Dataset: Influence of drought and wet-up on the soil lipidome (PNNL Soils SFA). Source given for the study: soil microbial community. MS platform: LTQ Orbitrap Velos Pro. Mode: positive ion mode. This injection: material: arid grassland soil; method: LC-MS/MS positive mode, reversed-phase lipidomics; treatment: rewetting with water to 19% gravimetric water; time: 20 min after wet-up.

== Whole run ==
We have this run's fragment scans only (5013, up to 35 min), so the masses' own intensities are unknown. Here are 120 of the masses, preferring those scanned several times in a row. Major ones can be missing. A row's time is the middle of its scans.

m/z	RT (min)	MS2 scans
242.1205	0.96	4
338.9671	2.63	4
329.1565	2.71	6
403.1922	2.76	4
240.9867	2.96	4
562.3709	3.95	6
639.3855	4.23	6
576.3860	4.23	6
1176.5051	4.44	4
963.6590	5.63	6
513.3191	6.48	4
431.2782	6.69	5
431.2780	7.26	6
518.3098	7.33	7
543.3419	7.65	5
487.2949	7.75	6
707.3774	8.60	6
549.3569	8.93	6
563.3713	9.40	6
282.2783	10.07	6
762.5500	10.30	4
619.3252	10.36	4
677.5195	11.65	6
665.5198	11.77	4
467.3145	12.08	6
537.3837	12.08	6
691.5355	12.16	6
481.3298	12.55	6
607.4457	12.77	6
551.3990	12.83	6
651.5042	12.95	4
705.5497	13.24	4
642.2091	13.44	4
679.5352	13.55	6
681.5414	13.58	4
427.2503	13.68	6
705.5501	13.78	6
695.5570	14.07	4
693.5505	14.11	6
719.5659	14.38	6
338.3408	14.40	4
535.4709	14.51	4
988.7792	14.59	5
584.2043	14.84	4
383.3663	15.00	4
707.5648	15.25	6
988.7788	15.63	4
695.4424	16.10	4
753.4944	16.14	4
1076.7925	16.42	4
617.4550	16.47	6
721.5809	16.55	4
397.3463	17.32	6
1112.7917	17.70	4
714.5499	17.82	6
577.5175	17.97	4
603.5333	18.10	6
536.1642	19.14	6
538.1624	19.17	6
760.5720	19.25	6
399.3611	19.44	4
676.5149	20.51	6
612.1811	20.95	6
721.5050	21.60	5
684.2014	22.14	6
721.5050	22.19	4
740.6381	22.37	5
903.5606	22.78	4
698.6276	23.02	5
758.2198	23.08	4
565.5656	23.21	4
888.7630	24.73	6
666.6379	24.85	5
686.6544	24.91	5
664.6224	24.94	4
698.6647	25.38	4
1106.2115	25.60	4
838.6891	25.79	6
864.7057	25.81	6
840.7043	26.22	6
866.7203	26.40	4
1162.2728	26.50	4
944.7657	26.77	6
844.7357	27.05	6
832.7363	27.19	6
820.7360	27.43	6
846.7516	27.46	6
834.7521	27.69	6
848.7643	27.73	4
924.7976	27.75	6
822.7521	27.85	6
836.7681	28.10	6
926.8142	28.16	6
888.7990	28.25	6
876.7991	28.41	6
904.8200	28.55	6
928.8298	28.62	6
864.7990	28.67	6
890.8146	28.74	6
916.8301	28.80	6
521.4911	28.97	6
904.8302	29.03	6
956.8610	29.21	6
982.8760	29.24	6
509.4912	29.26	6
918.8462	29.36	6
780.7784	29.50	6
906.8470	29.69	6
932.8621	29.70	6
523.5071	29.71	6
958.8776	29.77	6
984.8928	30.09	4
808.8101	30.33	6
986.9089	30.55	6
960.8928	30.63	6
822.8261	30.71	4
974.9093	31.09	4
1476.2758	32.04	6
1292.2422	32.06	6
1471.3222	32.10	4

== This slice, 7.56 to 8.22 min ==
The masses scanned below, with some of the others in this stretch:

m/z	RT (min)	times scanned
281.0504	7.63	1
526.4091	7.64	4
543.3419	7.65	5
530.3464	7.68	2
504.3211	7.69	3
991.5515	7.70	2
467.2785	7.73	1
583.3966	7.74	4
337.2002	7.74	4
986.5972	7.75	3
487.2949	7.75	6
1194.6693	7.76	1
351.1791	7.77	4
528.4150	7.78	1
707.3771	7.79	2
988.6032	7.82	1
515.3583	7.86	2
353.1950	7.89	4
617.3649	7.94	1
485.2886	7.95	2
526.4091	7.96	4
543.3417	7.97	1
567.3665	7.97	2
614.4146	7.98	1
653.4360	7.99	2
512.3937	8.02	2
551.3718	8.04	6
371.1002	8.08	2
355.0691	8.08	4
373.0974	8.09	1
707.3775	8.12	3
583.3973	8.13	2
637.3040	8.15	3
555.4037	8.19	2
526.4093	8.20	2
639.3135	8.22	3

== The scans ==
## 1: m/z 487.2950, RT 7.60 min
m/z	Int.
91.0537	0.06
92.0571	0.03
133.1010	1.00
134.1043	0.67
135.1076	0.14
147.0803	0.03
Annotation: By mass alone: 133.1010 C10H13+, 91.0537 C7H7+. Candidate ion formulas, none certain: C31H39N2O3+, score 0.16. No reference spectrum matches.

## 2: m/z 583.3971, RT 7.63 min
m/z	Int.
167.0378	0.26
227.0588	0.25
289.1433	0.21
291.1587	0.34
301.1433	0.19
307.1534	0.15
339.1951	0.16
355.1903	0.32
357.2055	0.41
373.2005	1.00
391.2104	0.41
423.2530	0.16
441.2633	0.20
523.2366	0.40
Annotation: Candidate ion formulas, none certain: C36H55O6+, score 0.68. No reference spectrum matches.

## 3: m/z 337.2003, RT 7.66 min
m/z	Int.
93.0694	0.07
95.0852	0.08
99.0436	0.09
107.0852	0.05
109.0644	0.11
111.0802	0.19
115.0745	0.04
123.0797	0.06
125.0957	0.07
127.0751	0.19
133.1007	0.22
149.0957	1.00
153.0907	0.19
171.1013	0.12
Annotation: By mass alone: 171.1013 C9H15O3+, 149.0957 C10H13O+, 133.1007 C10H13+, 127.0751 C7H11O2+, 111.0802 C7H11O+. Candidate ion formulas, none certain: C19H29O5+, score 0.86. If right, neutral C19H28O5, [M+H]+. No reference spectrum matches.

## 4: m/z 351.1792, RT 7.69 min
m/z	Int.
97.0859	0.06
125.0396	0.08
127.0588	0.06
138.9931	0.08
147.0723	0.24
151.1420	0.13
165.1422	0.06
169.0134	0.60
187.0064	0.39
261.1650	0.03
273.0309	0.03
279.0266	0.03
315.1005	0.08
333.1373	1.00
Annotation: Composition C19H27O6+; not identified further. This scan alone may not settle the call. Much of the strong signal is not assigned to this ion.

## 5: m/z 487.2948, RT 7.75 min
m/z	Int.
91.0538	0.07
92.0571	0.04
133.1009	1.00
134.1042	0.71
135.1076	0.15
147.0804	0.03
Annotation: By mass alone: 133.1009 C10H13+, 91.0538 C7H7+. Candidate ion formulas, none certain: C31H39N2O3+, score 0.21. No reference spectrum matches.

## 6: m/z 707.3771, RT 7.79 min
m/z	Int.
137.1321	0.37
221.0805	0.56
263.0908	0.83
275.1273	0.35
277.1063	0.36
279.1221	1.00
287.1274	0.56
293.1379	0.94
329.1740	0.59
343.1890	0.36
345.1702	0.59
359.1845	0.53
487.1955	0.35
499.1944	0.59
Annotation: By mass alone: 137.1321 C10H17+. Candidate ion formulas, none certain: C41H55O10+, score 0.72. If right, neutral C41H54O10, [M+H]+. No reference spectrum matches.

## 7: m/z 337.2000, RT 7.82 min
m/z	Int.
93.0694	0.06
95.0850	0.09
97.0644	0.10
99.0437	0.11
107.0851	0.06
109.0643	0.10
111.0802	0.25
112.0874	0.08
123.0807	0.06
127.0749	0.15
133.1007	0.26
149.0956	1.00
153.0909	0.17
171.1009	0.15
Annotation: Ion formula probably C19H29O5+. The call may need more than this one scan. (p = 0.65)

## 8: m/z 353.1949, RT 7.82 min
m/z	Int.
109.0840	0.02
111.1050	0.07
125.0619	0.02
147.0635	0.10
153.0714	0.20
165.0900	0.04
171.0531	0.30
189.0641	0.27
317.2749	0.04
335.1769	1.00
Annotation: Composition C19H29O6+; not identified further. This scan alone may not settle the call. Much of the strong signal is not assigned to this ion.

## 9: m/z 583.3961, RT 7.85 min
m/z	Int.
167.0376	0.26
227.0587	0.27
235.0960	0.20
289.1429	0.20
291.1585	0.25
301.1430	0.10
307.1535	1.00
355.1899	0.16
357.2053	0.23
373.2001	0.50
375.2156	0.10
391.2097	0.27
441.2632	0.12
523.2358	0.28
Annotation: Formula: undetermined. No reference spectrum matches.

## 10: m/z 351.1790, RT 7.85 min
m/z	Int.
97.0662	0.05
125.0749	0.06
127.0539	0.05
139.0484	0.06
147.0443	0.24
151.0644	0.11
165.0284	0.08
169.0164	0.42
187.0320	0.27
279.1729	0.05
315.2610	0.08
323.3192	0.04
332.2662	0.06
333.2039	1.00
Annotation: Composition C19H27O6+; not identified further. This scan alone may not settle the call. Much of the strong signal is not assigned to this ion.

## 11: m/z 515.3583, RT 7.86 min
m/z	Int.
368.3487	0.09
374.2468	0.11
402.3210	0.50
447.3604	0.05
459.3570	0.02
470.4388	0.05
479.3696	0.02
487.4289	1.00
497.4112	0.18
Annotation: Composition C29H47N4O4+; not identified further. This scan alone may not settle the call. Much of the strong signal is not assigned to this ion.

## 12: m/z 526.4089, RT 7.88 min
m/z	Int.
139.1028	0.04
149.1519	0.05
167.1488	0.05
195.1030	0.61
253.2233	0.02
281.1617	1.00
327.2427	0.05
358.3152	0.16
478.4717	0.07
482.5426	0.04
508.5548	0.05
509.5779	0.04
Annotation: Composition C30H56NO6+; not identified further. This scan alone may not settle the call. (p = 0.95)

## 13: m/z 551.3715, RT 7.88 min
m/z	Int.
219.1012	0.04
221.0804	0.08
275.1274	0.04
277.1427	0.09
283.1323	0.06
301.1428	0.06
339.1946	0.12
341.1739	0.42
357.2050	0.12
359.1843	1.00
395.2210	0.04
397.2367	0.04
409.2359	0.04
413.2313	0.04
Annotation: Ion C35H51O5+, likely [M+H]+ of C35H50O5; structure open. (p = 0.75) Likely class: Prenol lipids.

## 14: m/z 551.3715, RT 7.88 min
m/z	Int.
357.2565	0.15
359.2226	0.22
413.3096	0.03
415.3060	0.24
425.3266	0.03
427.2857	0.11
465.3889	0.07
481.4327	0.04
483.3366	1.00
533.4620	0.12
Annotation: Ion formula probably C35H51O5+. This scan alone may not settle the call. Much of the strong signal is not assigned to this ion.

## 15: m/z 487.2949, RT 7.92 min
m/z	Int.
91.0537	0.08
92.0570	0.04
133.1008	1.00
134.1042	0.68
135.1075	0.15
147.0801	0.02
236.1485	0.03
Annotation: By mass alone: 133.1008 C10H13+, 91.0537 C7H7+. Candidate ion formulas, none certain: C31H39N2O3+, score 0.12. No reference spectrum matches.

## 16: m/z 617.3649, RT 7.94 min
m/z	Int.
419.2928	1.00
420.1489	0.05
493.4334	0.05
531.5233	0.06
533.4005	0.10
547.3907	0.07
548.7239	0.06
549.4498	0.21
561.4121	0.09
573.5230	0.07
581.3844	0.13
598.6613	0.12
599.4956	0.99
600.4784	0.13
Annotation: Ion formula probably C33H54NaO9+. Another ion of the same compound would help confirm this.

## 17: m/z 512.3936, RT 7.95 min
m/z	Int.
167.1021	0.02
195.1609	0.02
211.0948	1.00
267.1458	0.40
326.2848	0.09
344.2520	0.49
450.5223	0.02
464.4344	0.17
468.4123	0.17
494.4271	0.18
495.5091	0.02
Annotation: Ion formula probably C29H54NO6+. This scan alone may not settle the call.

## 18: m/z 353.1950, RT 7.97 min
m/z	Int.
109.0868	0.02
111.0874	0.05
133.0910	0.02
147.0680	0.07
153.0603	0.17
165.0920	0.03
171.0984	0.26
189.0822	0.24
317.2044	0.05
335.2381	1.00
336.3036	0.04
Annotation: Composition C19H29O6+; not identified further. This scan alone may not settle the call. Much of the strong signal is not assigned to this ion.

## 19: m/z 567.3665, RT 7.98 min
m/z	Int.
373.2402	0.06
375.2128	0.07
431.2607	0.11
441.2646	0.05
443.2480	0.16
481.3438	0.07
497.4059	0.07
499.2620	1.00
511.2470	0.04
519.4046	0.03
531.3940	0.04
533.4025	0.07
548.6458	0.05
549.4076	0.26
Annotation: Composition C35H51O6+; not identified further. This scan alone may not settle the call. Much of the strong signal is not assigned to this ion.

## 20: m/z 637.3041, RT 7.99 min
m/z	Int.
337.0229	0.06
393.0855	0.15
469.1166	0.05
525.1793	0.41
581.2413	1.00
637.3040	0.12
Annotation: Mass differences fit C4H8 to 581.2413. Candidate ion formulas, none certain: C29H49O15+, score 0.86. If right, neutral C29H48O15, [M+H]+. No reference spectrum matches.

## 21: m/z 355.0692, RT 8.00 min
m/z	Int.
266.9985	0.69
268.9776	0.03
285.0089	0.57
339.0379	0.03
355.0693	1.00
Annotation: Likely siloxane background ion. (p = 0.95)

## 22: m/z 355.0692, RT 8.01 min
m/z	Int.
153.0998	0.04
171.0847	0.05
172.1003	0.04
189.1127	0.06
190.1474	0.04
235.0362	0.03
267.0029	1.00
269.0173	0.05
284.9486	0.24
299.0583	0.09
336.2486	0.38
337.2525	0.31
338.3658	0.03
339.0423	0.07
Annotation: Likely siloxane background ion. This scan alone may not settle the call. (p = 0.93)

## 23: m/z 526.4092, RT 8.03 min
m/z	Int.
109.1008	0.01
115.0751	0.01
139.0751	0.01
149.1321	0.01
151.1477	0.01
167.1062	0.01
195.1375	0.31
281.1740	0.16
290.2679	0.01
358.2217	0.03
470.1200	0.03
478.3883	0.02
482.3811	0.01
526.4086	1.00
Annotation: Ion formula probably C30H56NO6+. (p = 0.66)

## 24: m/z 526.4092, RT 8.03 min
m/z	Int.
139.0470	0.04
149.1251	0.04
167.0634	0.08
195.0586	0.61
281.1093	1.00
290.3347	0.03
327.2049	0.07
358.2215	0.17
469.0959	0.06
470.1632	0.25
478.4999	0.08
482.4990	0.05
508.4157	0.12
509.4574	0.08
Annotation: Composition C30H56NO6+; not identified further. This scan alone may not settle the call. Much of the strong signal is not assigned to this ion.

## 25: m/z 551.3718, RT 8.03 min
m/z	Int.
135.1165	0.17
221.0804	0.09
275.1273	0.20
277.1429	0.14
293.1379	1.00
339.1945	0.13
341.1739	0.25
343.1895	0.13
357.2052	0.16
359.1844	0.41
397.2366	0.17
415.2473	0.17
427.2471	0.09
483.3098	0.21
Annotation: Mass differences fit C5H8 to 483.3098. Ion formula probably C35H51O5+. (p = 0.76) Likely class: Prenol lipids.

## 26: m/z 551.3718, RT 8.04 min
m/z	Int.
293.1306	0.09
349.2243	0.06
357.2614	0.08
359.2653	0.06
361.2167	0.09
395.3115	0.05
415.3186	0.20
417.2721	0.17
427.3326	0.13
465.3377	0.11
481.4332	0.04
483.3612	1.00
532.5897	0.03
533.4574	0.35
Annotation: Ion formula probably C35H51O5+. This scan alone may not settle the call.

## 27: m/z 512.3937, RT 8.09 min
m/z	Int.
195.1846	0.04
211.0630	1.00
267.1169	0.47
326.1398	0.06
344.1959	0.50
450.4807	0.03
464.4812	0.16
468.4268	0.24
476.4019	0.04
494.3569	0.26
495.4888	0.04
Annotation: Ion formula probably C29H54NO6+. This scan alone may not settle the call.

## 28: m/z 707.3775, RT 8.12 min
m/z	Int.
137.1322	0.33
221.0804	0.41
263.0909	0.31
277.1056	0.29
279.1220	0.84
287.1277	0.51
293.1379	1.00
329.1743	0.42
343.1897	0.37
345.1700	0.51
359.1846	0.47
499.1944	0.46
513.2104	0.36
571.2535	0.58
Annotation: By mass alone: 137.1322 C10H17+. Candidate ion formulas, none certain: C41H55O10+, score 0.71. If right, neutral C41H54O10, [M+H]+. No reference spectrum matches.

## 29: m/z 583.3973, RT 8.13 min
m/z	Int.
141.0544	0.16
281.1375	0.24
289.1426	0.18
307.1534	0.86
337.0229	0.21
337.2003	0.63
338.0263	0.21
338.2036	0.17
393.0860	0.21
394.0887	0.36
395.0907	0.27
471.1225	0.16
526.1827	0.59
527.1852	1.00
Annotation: Ion C36H55O6+, likely [M+H]+ of C36H54O6; structure open.

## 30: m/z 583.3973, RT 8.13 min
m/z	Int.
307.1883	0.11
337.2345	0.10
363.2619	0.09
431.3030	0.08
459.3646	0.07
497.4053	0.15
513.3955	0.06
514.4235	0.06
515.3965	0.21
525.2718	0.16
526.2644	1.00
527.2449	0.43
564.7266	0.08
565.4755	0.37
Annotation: Ion formula probably C36H55O6+. This scan alone may not settle the call. Much of the strong signal is not assigned to this ion.

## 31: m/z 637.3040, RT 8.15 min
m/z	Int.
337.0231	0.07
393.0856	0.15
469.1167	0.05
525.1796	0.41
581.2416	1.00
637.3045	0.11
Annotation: Mass differences fit C4H8 to 581.2416. Candidate ion formulas, none certain: C29H49O15+, score 0.84. If right, neutral C29H48O15, [M+H]+. Under C29H49O15+: fragment formulas: 581.2416 C25H41O15+, 525.1796 C21H33O15+, 469.1167 C17H25O15+, 393.0856 C11H21O15+. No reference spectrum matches.

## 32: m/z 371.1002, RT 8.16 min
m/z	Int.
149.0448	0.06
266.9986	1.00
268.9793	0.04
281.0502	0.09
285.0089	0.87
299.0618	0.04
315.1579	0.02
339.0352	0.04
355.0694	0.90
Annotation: Likely siloxane background ion. This scan alone may not settle the call. (p = 0.93)

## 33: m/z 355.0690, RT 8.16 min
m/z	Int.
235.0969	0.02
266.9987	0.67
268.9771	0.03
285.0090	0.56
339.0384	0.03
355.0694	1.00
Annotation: Likely siloxane background ion. (p = 0.95)

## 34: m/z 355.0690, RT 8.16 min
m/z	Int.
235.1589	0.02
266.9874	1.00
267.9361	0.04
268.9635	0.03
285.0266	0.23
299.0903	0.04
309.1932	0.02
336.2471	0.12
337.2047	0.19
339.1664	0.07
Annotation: Likely siloxane background ion. This scan alone may not settle the call. (p = 0.93)

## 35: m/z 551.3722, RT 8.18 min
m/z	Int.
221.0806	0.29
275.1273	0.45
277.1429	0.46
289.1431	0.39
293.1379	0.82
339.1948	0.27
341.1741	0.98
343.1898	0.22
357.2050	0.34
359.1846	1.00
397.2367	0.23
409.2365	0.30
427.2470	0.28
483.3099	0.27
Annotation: Mass differences fit C5H8 to 483.3099. Peaks explained: 359.1846 C21H27O5+, 341.1741 C21H25O4+, 293.1379 C16H21O5+, 289.1431 C17H21O4+, 277.1429 C16H21O4+, 275.1273 C16H19O4+. Ion formula probably C35H51O5+. (p = 0.76) Likely class: Prenol lipids.

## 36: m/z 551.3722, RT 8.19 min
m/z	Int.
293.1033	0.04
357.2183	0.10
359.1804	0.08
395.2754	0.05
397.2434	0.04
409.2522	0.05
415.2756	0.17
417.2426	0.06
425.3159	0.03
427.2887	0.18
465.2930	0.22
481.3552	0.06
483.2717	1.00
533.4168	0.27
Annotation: Ion formula probably C35H51O5+. This scan alone may not settle the call. Much of the strong signal is not assigned to this ion.

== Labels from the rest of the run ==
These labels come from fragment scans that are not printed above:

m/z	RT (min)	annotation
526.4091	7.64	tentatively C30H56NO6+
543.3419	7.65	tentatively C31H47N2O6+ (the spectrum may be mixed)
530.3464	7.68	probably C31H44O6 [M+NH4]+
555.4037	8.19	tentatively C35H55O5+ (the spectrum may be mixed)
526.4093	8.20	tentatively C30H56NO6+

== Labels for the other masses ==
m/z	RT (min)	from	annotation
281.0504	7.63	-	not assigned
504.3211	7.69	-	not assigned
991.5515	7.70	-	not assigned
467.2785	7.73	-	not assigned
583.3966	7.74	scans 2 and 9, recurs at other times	not assigned (perhaps background, or a peak's tail)
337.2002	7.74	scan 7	tentatively C19H29O5+
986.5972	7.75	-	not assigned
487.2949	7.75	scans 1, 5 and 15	not assigned
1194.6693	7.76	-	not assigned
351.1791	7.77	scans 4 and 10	probably C19H27O6+ (the spectrum may be mixed)
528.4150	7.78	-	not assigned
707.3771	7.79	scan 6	not assigned
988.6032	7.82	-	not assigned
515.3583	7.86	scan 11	probably C29H47N4O4+ (the spectrum may be mixed)
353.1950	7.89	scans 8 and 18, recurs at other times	probably C19H29O6+ (the spectrum may be mixed) (perhaps background, or a peak's tail)
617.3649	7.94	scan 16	tentatively C33H54NaO9+
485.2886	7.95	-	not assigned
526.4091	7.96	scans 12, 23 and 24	probably C30H56NO6+
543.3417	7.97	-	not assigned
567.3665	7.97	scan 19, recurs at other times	probably C35H51O6+ (the spectrum may be mixed) (perhaps background, or a peak's tail)
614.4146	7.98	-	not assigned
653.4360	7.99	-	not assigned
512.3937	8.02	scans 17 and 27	tentatively C29H54NO6+
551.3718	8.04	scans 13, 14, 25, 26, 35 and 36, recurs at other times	probably C35H50O5 [M+H]+ (perhaps background, or a peak's tail)
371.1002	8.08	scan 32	probably a siloxane background ion
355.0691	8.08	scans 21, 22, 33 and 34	probably a siloxane background ion
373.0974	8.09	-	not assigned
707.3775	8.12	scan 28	not assigned
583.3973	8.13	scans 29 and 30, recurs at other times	probably C36H54O6 [M+H]+ (perhaps background, or a peak's tail)
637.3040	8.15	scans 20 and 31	not assigned
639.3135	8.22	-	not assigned